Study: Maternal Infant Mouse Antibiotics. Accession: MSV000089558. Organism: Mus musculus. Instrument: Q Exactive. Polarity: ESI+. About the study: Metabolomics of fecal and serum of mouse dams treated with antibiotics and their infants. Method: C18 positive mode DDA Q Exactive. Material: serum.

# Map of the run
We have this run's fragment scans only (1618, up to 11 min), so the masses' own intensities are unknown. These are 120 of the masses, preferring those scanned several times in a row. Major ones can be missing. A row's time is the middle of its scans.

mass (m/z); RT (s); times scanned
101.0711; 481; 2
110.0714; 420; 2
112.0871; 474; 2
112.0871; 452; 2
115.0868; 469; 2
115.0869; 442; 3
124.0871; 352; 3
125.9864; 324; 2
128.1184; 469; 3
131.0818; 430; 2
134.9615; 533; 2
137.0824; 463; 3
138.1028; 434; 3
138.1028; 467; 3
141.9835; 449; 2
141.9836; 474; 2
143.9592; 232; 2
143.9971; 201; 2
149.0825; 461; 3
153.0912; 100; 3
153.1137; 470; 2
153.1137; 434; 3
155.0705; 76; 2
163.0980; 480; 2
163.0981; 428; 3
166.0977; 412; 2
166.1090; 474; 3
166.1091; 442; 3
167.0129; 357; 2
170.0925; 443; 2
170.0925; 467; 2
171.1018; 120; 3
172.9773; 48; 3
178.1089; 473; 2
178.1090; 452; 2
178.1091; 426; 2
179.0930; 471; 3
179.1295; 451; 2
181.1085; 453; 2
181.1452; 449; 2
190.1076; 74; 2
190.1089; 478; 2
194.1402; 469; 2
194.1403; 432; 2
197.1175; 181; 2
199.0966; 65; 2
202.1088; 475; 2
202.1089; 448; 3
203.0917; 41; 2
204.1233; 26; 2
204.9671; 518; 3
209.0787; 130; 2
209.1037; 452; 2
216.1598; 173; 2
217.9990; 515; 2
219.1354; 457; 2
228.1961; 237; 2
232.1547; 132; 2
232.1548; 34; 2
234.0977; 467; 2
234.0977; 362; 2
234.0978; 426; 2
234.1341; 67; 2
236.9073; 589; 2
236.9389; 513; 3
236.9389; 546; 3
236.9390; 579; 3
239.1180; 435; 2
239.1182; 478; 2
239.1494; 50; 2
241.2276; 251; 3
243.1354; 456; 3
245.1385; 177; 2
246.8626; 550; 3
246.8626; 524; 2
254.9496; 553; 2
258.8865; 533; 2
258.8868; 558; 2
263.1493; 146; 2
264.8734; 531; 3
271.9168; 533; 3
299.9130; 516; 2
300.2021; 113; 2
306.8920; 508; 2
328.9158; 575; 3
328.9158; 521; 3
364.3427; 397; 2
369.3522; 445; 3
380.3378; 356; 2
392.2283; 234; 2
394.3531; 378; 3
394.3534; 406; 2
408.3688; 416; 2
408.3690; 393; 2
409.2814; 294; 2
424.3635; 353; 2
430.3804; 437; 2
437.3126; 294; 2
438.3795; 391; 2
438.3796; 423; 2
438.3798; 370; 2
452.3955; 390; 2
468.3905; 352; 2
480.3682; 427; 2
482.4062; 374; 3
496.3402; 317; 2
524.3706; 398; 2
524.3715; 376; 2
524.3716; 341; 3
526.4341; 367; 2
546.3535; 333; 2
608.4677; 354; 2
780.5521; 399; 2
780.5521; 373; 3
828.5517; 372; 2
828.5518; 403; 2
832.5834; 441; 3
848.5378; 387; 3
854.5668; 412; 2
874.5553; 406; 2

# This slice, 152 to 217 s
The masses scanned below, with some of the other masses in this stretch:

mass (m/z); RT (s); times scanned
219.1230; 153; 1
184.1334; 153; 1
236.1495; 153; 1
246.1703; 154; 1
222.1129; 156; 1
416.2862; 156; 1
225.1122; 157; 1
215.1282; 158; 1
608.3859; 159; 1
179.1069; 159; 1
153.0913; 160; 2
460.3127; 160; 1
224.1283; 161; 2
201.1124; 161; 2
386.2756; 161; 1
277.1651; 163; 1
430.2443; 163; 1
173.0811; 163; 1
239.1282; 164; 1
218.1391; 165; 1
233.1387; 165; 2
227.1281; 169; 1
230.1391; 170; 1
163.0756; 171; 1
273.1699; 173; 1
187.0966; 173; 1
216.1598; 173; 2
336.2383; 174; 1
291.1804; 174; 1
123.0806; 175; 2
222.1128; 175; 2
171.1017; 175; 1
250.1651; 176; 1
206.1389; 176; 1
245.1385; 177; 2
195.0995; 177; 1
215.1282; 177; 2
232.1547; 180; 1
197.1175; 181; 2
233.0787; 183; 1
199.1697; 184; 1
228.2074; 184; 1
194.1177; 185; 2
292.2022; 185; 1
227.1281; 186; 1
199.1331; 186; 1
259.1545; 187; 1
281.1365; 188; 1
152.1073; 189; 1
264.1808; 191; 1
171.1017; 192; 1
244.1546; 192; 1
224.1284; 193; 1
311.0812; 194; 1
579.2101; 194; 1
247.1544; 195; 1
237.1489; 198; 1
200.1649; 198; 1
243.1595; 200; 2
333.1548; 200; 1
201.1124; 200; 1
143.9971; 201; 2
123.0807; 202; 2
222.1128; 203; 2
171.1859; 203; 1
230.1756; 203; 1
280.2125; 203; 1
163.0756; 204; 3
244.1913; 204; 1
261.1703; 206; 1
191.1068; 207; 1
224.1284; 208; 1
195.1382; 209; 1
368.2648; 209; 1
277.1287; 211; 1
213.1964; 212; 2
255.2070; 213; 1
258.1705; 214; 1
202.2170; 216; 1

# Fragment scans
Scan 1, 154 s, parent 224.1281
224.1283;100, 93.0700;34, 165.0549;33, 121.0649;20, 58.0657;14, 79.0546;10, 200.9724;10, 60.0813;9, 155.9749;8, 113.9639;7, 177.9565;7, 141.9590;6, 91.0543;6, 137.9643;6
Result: Ion formula C12H18NO3+; adduct and structure open.
Fragment ions: 58.0657 C3H8N+ | 60.0813 C3H10N+ | 79.0546 C6H7+ | 91.0543 C7H7+ | 93.0700 C7H9+ | 121.0649 C8H9O+ | 165.0549 C9H9O3+ loss of C3H9N | 224.1283 C12H18NO3+ precursor

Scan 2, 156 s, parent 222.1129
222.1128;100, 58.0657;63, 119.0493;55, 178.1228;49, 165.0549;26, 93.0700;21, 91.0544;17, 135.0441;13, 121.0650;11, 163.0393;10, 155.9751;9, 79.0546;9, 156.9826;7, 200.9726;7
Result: Ion formula C12H16NO3+; adduct and structure open.
Fragment ions: 58.0657 C3H8N+ | 79.0546 C6H7+ | 91.0544 C7H7+ | 93.0700 C7H9+ | 119.0493 C8H7O+ | 121.0650 C8H9O+ | 135.0441 C8H7O2+ loss of C4H9NO | 163.0393 C9H7O3+ loss of C3H9N | 165.0549 C9H9O3+ loss of C3H7N | 178.1228 C11H16NO+ loss of CO2 | 222.1128 C12H16NO3+ precursor

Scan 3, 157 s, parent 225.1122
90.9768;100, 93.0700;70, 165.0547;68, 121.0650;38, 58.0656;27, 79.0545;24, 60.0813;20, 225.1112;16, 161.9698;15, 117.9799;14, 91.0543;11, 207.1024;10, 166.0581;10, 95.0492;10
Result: Ion C12H17O4+, likely [M+H]+ of C12H16O4; structure open.
Fragment ions: 79.0545 C6H7+ | 91.0543 C7H7+ | 93.0700 C7H9+ | 95.0492 C6H7O+ | 121.0650 C8H9O+ | 165.0547 C9H9O3+ loss of C3H8O | 207.1024 C12H15O3+ loss of H2O | 225.1112 C12H17O4+ precursor

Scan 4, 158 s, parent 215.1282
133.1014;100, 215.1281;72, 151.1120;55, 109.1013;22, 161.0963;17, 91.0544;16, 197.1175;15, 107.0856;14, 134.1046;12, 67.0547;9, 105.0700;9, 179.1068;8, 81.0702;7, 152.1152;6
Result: Level 3: related to the [M+H]+ ion of Dodecanedioic acid, O=C(O)CCCCCCCCCCC(=O)O, with -CH4 (-16.0313 Da). 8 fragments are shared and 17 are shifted. Likely C11H18O4, observed as [M+H]+. Treat the relationship as a lead only.
Fragment ions: 67.0547 C5H7+ | 81.0702 C6H9+ | 91.0544 C7H7+ | 105.0700 C8H9+ | 107.0856 C8H11+ | 109.1013 C8H13+ | 133.1014 C10H13+ | 151.1120 C10H15O+ loss of CH2O2 + H2O | 161.0963 C11H13O+ loss of 3 H2O | 179.1068 C11H15O2+ loss of 2 H2O | 197.1175 C11H17O3+ loss of H2O | 215.1281 C11H19O4+ precursor

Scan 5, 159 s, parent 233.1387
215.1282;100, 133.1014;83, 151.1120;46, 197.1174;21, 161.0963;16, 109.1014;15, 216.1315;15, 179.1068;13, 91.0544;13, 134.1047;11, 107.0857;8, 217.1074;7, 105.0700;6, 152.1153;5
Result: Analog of Hydroxysebacic acid (O=C(O)CCCCCCC(O)CC(=O)O); mass difference +14.0157, +CH2. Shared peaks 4, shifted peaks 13. Likely C11H20O5, observed as [M+H]+. The scaffold is a hypothesis.
Fragment ions: 91.0544 C7H7+ | 105.0700 C8H9+ | 107.0857 C8H11+ | 109.1014 C8H13+ | 133.1014 C10H13+ | 151.1120 C10H15O+ | 161.0963 C11H13O+ | 179.1068 C11H15O2+ loss of 3 H2O | 197.1174 C11H17O3+ loss of 2 H2O | 215.1282 C11H19O4+ loss of H2O

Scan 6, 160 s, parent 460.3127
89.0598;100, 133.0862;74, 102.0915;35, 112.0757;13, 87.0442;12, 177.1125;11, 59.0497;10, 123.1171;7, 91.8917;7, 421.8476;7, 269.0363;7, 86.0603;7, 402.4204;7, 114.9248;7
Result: Ion formula probably C20H46NO10+. Class: Organooxygen compounds.
Fragment ions: 59.0497 C3H7O+ | 87.0442 C4H7O2+ | 89.0598 C4H9O2+ | 123.1171 C9H15+ | 133.0862 C6H13O3+ | 177.1125 C8H17O4+

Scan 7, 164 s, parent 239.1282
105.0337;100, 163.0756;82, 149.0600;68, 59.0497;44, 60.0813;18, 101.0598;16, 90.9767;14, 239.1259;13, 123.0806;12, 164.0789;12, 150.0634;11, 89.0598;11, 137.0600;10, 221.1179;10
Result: Ion formula probably C13H19O4+.
Fragment ions: 59.0497 C3H7O+ | 89.0598 C4H9O2+ | 101.0598 C5H9O2+ | 105.0337 C7H5O+ | 123.0806 C8H11O+ | 137.0600 C8H9O2+ | 149.0600 C9H9O2+ loss of C4H10O2 | 163.0756 C10H11O2+ loss of C3H8O2 | 221.1179 C13H17O3+ loss of H2O | 239.1259 C13H19O4+ precursor

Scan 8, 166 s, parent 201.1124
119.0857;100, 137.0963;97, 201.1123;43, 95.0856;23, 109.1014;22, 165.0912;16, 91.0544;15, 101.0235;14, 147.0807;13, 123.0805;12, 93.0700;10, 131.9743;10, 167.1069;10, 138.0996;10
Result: Ion formula C10H17O4+; adduct and structure open.
Fragment ions: 91.0544 C7H7+ | 93.0700 C7H9+ | 95.0856 C7H11+ | 101.0235 C4H5O3+ | 109.1014 C8H13+ loss of C2H4O4 | 119.0857 C9H11+ | 123.0805 C8H11O+ loss of C2H6O3 | 137.0963 C9H13O+ loss of CH2O2 + H2O | 147.0807 C10H11O+ loss of 3 H2O | 165.0912 C10H13O2+ loss of 2 H2O | 201.1123 C10H17O4+ precursor

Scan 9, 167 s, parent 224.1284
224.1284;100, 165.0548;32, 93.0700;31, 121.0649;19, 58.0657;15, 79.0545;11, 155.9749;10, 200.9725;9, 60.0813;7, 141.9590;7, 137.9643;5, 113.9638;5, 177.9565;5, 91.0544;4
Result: Ion formula C12H18NO3+; adduct and structure open.
Fragment ions: 58.0657 C3H8N+ | 60.0813 C3H10N+ | 79.0545 C6H7+ | 91.0544 C7H7+ | 93.0700 C7H9+ | 121.0649 C8H9O+ | 165.0548 C9H9O3+ loss of C3H9N | 224.1284 C12H18NO3+ precursor

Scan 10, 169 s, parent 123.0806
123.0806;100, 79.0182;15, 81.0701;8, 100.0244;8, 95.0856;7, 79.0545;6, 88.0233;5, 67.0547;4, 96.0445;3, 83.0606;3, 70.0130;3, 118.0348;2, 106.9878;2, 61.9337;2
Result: Ion C8H11O+, likely [M+H]+ of C8H10O; structure open.
Fragment ions: 67.0547 C5H7+ loss of C3H4O | 79.0182 C5H3O+ loss of C3H8 | 79.0545 C6H7+ loss of C2H4O | 81.0701 C6H9+ loss of C2H2O | 95.0856 C7H11+ loss of CO | 123.0806 C8H11O+ precursor

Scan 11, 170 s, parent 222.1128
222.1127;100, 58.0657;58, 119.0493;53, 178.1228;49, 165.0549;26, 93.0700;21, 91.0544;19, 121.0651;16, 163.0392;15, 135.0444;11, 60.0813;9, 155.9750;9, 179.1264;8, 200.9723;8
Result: Ion formula C12H16NO3+; adduct and structure open.
Fragment ions: 58.0657 C3H8N+ | 60.0813 C3H10N+ | 91.0544 C7H7+ | 93.0700 C7H9+ | 119.0493 C8H7O+ | 121.0651 C8H9O+ | 135.0444 C8H7O2+ loss of C4H9NO | 163.0392 C9H7O3+ loss of C3H9N | 165.0549 C9H9O3+ loss of C3H7N | 178.1228 C11H16NO+ loss of CO2 | 222.1127 C12H16NO3+ precursor

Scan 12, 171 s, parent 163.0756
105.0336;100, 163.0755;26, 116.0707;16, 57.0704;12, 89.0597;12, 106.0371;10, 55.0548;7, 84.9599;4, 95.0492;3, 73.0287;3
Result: Ion formula C10H11O2+; adduct and structure open.
Possible structures for C10H10O2 [M+H]+ (probability): Benzoylacetone, CC(=O)CC(=O)c1ccccc1 0.48 | Allyl benzoate, C=CCOC(=O)c1ccccc1 0.10 | other 0.42
Fragment ions: 55.0548 C4H7+ | 105.0336 C7H5O+ loss of C3H6O | 163.0755 C10H11O2+ precursor

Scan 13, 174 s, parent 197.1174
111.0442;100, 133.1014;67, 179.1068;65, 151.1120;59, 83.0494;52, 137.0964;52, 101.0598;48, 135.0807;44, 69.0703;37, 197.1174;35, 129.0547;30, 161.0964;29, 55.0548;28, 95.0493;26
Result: Ion formula C11H17O3+; adduct and structure open.
Fragment ions: 55.0548 C4H7+ | 69.0703 C5H9+ | 83.0494 C5H7O+ | 95.0493 C6H7O+ | 101.0598 C5H9O2+ loss of C6H8O | 111.0442 C6H7O2+ loss of C5H10O | 129.0547 C6H9O3+ loss of C5H8 | 133.1014 C10H13+ loss of CH2O2 + H2O | 135.0807 C9H11O+ loss of C2H6O2 | 137.0964 C9H13O+ loss of C2H4O2 | 151.1120 C10H15O+ loss of CH2O2 | 161.0964 C11H13O+ loss of 2 H2O | 179.1068 C11H15O2+ loss of H2O | 197.1174 C11H17O3+ precursor

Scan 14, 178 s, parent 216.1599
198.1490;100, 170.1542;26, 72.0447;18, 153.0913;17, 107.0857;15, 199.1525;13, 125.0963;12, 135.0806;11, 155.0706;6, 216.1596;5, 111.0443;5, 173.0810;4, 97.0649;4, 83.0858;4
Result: Ion C11H22NO3+, likely [M+H]+ of C11H21NO3; structure open.
Possible structures for C11H21NO3 [M+H]+ (probability): CN(C)C(=O)CCCCCCCC(=O)O (in silico) 0.19 | Ala-C8:0, CCCCCCCC(=O)NC(C)C(=O)O 0.03 | other 0.78
Fragment ions: 72.0447 C3H6NO+ | 97.0649 C6H9O+ | 107.0857 C8H11+ | 111.0443 C6H7O2+ | 125.0963 C8H13O+ loss of C3H9NO2 | 135.0806 C9H11O+ | 153.0913 C9H13O2+ | 170.1542 C10H20NO+ loss of CH2O2 | 198.1490 C11H20NO2+ loss of H2O | 216.1596 C11H22NO3+ precursor

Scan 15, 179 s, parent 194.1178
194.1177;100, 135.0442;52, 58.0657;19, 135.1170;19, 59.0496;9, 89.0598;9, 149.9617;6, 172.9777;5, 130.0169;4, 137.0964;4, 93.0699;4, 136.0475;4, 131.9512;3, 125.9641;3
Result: Ion formula C11H16NO2+; adduct and structure open.
Possible structures (probability): (3-carboxyphenyl)methyl-trimethylazanium, C[N+](C)(C)Cc1cccc(C(=O)O)c1 as [M]+ 0.22 | (4-carboxyphenyl)methyl-trimethylazanium, C[N+](C)(C)Cc1ccc(C(=O)O)cc1 as [M]+ 0.17 | 1,3-Benzodioxolylbutanamine, CCC(N)Cc1ccc2c(c1)OCO2 as [M+H]+ 0.11 | C[N+](C)(C)CC(=O)c1ccc(O)cc1 as [M]+ (in silico) 0.03 | other 0.47
Fragment ions: 58.0657 C3H8N+ | 59.0496 C3H7O+ | 93.0699 C7H9+ | 135.0442 C8H7O2+ loss of C3H9N | 135.1170 C10H15+ loss of CHNO2 | 137.0964 C9H13O+ loss of C2H3NO | 194.1177 C11H16NO2+ precursor

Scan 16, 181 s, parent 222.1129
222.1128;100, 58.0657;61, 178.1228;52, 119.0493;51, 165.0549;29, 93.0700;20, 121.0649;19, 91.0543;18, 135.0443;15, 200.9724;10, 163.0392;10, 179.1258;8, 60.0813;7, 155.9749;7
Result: Ion formula C12H16NO3+; adduct and structure open.
Fragment ions: 58.0657 C3H8N+ | 60.0813 C3H10N+ | 91.0543 C7H7+ | 93.0700 C7H9+ | 119.0493 C8H7O+ | 121.0649 C8H9O+ | 135.0443 C8H7O2+ loss of C4H9NO | 163.0392 C9H7O3+ loss of C3H9N | 165.0549 C9H9O3+ loss of C3H7N | 178.1228 C11H16NO+ loss of CO2 | 222.1128 C12H16NO3+ precursor

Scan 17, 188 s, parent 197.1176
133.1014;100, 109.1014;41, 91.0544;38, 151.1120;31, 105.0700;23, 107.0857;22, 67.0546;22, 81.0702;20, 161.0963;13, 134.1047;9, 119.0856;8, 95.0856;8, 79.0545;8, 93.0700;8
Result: Ion formula C11H17O3+; adduct and structure open.
Possible structures for C11H16O3 [M+H]+ (probability): Loliolide, CC1(C)CC(O)CC2(C)OC(=O)C=C12 0.27 | 1-oxacyclododec-9-ene-2,12-dione, O=C1CC=CCCCCCCC(=O)O1 0.04 | other 0.69
Fragment ions: 67.0546 C5H7+ | 79.0545 C6H7+ | 81.0702 C6H9+ | 91.0544 C7H7+ | 93.0700 C7H9+ | 95.0856 C7H11+ | 105.0700 C8H9+ loss of C3H8O3 | 107.0857 C8H11+ loss of C3H6O3 | 109.1014 C8H13+ loss of C3H4O3 | 119.0856 C9H11+ loss of C2H6O3 | 133.1014 C10H13+ loss of CH2O2 + H2O | 151.1120 C10H15O+ loss of CH2O2 | 161.0963 C11H13O+ loss of 2 H2O

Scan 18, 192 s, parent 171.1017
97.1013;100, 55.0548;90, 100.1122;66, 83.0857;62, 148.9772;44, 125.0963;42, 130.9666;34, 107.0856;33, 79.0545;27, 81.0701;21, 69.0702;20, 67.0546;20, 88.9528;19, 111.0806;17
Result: Ion formula C9H15O3+; adduct and structure open. Class: Lactones.
Fragment ions: 55.0548 C4H7+ | 67.0546 C5H7+ | 69.0702 C5H9+ | 79.0545 C6H7+ loss of C3H8O3 | 81.0701 C6H9+ loss of C3H6O3 | 83.0857 C6H11+ loss of C3H4O3 | 97.1013 C7H13+ loss of C2H2O3 | 107.0856 C8H11+ loss of CH2O2 + H2O | 111.0806 C7H11O+ loss of C2H4O2 | 125.0963 C8H13O+ loss of CH2O2

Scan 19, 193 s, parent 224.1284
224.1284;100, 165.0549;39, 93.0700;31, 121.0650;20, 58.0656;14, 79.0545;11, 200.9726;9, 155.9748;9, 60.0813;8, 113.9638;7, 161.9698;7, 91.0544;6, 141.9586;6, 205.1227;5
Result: Ion formula C12H18NO3+; adduct and structure open.
Fragment ions: 58.0656 C3H8N+ | 60.0813 C3H10N+ | 79.0545 C6H7+ | 91.0544 C7H7+ | 93.0700 C7H9+ | 121.0650 C8H9O+ | 165.0549 C9H9O3+ loss of C3H9N | 224.1284 C12H18NO3+ precursor

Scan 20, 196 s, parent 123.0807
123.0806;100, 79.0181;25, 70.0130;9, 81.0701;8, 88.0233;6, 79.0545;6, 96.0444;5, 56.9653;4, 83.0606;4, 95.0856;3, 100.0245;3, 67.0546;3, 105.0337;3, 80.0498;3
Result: Ion C8H11O+, likely [M+H]+ of C8H10O; structure open.
Fragment ions: 67.0546 C5H7+ loss of C3H4O | 79.0181 C5H3O+ loss of C3H8 | 79.0545 C6H7+ loss of C2H4O | 81.0701 C6H9+ loss of C2H2O | 95.0856 C7H11+ loss of CO | 123.0806 C8H11O+ precursor

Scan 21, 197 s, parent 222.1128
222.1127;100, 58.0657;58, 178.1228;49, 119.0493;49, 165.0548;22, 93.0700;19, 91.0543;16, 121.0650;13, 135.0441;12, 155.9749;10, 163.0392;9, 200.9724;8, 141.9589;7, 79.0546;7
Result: Ion formula C12H16NO3+; adduct and structure open.
Fragment ions: 58.0657 C3H8N+ | 79.0546 C6H7+ | 91.0543 C7H7+ | 93.0700 C7H9+ | 119.0493 C8H7O+ | 121.0650 C8H9O+ | 135.0441 C8H7O2+ loss of C4H9NO | 163.0392 C9H7O3+ loss of C3H9N | 165.0548 C9H9O3+ loss of C3H7N | 178.1228 C11H16NO+ loss of CO2 | 222.1127 C12H16NO3+ precursor

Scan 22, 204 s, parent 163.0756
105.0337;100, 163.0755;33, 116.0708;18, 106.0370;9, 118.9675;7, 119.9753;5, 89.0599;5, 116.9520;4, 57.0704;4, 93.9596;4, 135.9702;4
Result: Ion formula C10H11O2+; adduct and structure open.
Possible structures for C10H10O2 [M+H]+ (probability): Benzoylacetone, CC(=O)CC(=O)c1ccccc1 0.34 | Allyl benzoate, C=CCOC(=O)c1ccccc1 0.18 | other 0.48
Fragment ions: 105.0337 C7H5O+ loss of C3H6O | 163.0755 C10H11O2+ precursor

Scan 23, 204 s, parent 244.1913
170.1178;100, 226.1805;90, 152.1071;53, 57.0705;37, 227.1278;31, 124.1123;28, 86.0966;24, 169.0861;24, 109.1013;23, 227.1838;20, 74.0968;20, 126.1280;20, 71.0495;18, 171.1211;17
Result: Ion C13H26NO3+, likely [M+H]+ of C13H25NO3; structure open.
Fragment ions: 57.0705 C4H9+ | 71.0495 C4H7O+ | 74.0968 C4H12N+ | 86.0966 C5H12N+ | 109.1013 C8H13+ | 124.1123 C8H14N+ | 126.1280 C8H16N+ | 170.1178 C9H16NO2+ loss of C4H10O | 226.1805 C13H24NO2+ loss of H2O

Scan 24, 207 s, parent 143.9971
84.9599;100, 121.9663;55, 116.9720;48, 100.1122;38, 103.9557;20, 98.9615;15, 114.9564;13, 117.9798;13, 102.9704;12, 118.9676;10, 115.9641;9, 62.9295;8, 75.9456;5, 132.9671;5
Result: Likely inorganic or metal-containing ion.

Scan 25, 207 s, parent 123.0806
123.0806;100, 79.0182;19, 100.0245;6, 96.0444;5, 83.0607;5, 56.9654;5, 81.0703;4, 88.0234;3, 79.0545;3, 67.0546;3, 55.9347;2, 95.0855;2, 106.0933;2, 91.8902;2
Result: Ion C8H11O+, likely [M+H]+ of C8H10O; structure open.
Fragment ions: 67.0546 C5H7+ loss of C3H4O | 79.0182 C5H3O+ loss of C3H8 | 79.0545 C6H7+ loss of C2H4O | 81.0703 C6H9+ loss of C2H2O | 95.0855 C7H11+ loss of CO | 123.0806 C8H11O+ precursor

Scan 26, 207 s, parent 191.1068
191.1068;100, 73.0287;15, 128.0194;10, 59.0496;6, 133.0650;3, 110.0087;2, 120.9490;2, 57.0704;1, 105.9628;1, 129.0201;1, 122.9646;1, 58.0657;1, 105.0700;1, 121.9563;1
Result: Ion formula probably C12H15O2+.
Fragment ions: 57.0704 C4H9+ | 59.0496 C3H7O+ | 73.0287 C3H5O2+ | 105.0700 C8H9+ loss of C4H6O2 | 133.0650 C9H9O+ loss of C3H6O | 191.1068 C12H15O2+ precursor

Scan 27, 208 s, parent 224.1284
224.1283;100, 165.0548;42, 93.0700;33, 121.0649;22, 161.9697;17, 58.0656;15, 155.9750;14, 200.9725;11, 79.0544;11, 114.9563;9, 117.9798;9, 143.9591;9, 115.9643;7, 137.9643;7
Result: Ion formula C12H18NO3+; adduct and structure open.
Fragment ions: 58.0656 C3H8N+ | 79.0544 C6H7+ | 93.0700 C7H9+ | 121.0649 C8H9O+ | 165.0548 C9H9O3+ loss of C3H9N | 224.1283 C12H18NO3+ precursor

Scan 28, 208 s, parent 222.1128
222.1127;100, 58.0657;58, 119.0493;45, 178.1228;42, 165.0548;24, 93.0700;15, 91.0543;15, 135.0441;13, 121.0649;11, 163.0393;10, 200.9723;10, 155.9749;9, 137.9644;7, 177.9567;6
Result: Ion formula C12H16NO3+; adduct and structure open.
Fragment ions: 58.0657 C3H8N+ | 91.0543 C7H7+ | 93.0700 C7H9+ | 119.0493 C8H7O+ | 121.0649 C8H9O+ | 135.0441 C8H7O2+ loss of C4H9NO | 163.0393 C9H7O3+ loss of C3H9N | 165.0548 C9H9O3+ loss of C3H7N | 178.1228 C11H16NO+ loss of CO2 | 222.1127 C12H16NO3+ precursor

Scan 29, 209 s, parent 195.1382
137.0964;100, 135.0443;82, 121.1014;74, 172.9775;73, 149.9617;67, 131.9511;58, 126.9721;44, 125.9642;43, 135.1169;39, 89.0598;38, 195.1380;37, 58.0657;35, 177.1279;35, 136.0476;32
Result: Ion formula C12H19O2+; adduct and structure open. A better scan would help confirm this.

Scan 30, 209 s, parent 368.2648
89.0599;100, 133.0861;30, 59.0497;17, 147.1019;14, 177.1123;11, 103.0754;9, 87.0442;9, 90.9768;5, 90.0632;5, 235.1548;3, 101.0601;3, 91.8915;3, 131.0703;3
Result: Ion C17H38NO7+, likely [M+NH4]+ of C17H34O7; structure open.
Fragment ions: 59.0497 C3H7O+ | 87.0442 C4H7O2+ | 89.0599 C4H9O2+ | 103.0754 C5H11O2+ | 133.0861 C6H13O3+ | 147.1019 C7H15O3+ | 177.1123 C8H17O4+

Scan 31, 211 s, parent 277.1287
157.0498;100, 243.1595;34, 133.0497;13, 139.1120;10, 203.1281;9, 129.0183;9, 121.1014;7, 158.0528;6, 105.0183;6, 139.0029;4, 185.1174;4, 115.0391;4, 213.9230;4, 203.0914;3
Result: Tentatively Triethyl citrate, CCOC(=O)CC(O)(CC(=O)OCC)C(=O)OCC (C12H20O7, [M+H]+).
Possible structures for C12H20O7 [M+H]+ (probability): Triethyl citrate, CCOC(=O)CC(O)(CC(=O)OCC)C(=O)OCC 0.59 | CCOC(=O)C1OC(C)(OCC)OC1C(=O)OCC 0.05 | other 0.36
Fragment ions: 105.0183 C3H5O4+ | 121.1014 C9H13+ | 129.0183 C5H5O4+ | 133.0497 C5H9O4+ | 139.1120 C9H15O+ | 157.0498 C7H9O4+ | 185.1174 C10H17O3+ loss of C2H4O4 | 203.1281 C10H19O4+ loss of C2H2O3

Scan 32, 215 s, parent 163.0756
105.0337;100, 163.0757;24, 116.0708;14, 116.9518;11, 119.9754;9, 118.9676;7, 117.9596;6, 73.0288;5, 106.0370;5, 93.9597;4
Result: Ion formula C10H11O2+; adduct and structure open. Possibly formed in the source.
Fragment ions: 73.0288 C3H5O2+ loss of C7H6 | 105.0337 C7H5O+ loss of C3H6O | 163.0757 C10H11O2+ precursor

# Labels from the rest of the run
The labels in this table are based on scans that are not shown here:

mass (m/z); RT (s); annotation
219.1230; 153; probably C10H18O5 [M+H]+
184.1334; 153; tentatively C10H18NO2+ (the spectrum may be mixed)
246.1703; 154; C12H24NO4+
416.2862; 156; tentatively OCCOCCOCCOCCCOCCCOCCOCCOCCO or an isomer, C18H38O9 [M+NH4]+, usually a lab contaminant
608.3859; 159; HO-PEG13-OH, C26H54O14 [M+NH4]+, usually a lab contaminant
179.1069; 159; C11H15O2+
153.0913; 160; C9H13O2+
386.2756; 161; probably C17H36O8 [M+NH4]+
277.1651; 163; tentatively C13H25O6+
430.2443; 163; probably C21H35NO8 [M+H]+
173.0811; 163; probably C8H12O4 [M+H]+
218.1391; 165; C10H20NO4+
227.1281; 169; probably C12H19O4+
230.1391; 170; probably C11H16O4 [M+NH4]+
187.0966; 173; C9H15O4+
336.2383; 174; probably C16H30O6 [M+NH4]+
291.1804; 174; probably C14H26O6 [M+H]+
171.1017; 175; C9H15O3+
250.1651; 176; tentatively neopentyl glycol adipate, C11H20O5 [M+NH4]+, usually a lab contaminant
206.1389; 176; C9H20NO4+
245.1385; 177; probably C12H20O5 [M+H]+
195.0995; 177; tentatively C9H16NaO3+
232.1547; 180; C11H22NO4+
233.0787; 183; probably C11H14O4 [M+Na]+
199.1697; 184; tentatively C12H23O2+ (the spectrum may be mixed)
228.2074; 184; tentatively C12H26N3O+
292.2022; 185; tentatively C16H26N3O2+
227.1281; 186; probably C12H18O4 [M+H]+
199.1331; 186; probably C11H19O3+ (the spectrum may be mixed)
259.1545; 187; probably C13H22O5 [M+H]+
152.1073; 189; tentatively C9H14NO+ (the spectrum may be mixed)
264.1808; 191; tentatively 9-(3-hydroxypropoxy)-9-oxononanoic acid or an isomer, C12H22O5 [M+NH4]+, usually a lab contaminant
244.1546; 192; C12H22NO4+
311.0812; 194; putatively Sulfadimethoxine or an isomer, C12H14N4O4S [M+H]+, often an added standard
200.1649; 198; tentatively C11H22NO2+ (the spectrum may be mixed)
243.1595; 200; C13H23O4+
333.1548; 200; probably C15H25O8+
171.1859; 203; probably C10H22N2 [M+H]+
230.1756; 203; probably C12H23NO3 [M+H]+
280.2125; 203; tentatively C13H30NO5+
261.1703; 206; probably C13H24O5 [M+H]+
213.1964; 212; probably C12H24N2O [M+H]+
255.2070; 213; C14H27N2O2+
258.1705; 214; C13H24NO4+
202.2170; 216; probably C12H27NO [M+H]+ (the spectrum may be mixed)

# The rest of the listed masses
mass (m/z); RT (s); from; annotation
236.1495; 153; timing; probably [M+NH4]+ of the molecule that gives 219.1230 (C10H18O5)
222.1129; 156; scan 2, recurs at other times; C12H16NO3+ (perhaps background, or a peak's tail)
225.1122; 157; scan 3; probably C12H16O4 [M+H]+
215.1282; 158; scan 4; probably C11H18O4 [M+H]+
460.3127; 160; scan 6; tentatively C20H46NO10+
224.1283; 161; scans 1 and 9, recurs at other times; C12H18NO3+ (perhaps background, or a peak's tail)
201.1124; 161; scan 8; C10H17O4+
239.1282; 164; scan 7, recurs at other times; tentatively C13H19O4+ (perhaps background, or a peak's tail)
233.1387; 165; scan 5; probably C11H20O5 [M+H]+
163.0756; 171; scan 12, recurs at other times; C10H11O2+ (perhaps background, or a peak's tail)
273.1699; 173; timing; probably [M+H-H2O]+ of the molecule that gives 291.1804 (C14H26O6)
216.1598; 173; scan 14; probably C11H21NO3 [M+H]+
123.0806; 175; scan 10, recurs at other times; probably C8H10O [M+H]+ (perhaps background, or a peak's tail)
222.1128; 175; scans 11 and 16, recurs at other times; C12H16NO3+ (perhaps background, or a peak's tail)
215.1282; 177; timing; probably [M+H-H2O]+ of the molecule that gives 250.1651 (tentatively neopentyl glycol adipate), usually a lab contaminant
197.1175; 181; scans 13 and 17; C11H17O3+
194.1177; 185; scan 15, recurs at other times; C11H16NO2+ (perhaps background, or a peak's tail)
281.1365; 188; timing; probably [M+Na]+ of the molecule that gives 259.1545 (C13H22O5)
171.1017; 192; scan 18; C9H15O3+
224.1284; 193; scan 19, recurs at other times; C12H18NO3+ (perhaps background, or a peak's tail)
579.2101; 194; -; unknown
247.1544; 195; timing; probably [M+H]+ of the molecule that gives 264.1808 (tentatively 9-(3-hydroxypropoxy)-9-oxononanoic acid or an isomer), usually a lab contaminant
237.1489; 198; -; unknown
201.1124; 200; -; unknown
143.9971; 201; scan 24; probably an inorganic or metal-containing ion
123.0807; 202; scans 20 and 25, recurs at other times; probably C8H10O [M+H]+ (perhaps background, or a peak's tail)
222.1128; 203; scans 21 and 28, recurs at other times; C12H16NO3+ (perhaps background, or a peak's tail)
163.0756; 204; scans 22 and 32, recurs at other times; C10H11O2+ (perhaps background, or a peak's tail)
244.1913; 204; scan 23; probably C13H25NO3 [M+H]+
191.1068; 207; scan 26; tentatively C12H15O2+
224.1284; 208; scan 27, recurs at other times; C12H18NO3+ (perhaps background, or a peak's tail)
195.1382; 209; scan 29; probably C12H19O2+
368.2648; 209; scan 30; probably C17H34O7 [M+NH4]+
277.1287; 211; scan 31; tentatively Triethyl citrate, C12H20O7 [M+H]+, usually a lab contaminant

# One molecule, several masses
- At 153 s, 2 masses probably come from one molecule, C10H18O5: 219.1230 [M+H]+ and 236.1495 [M+NH4]+.
- At 174 s, 2 masses probably come from one molecule, C14H26O6: 291.1804 [M+H]+ and 273.1699 [M+H-H2O]+.
- At 176 s, 2 masses probably come from one molecule, tentatively neopentyl glycol adipate (C11H20O5), usually a lab contaminant: 250.1651 [M+NH4]+ and 215.1282 [M+H-H2O]+.
- At 187 s, 2 masses probably come from one molecule, C13H22O5: 259.1545 [M+H]+ and 281.1365 [M+Na]+.
- At 191 s, 2 masses probably come from one molecule, tentatively 9-(3-hydroxypropoxy)-9-oxononanoic acid or an isomer (C12H22O5), usually a lab contaminant: 264.1808 [M+NH4]+ and 247.1544 [M+H]+.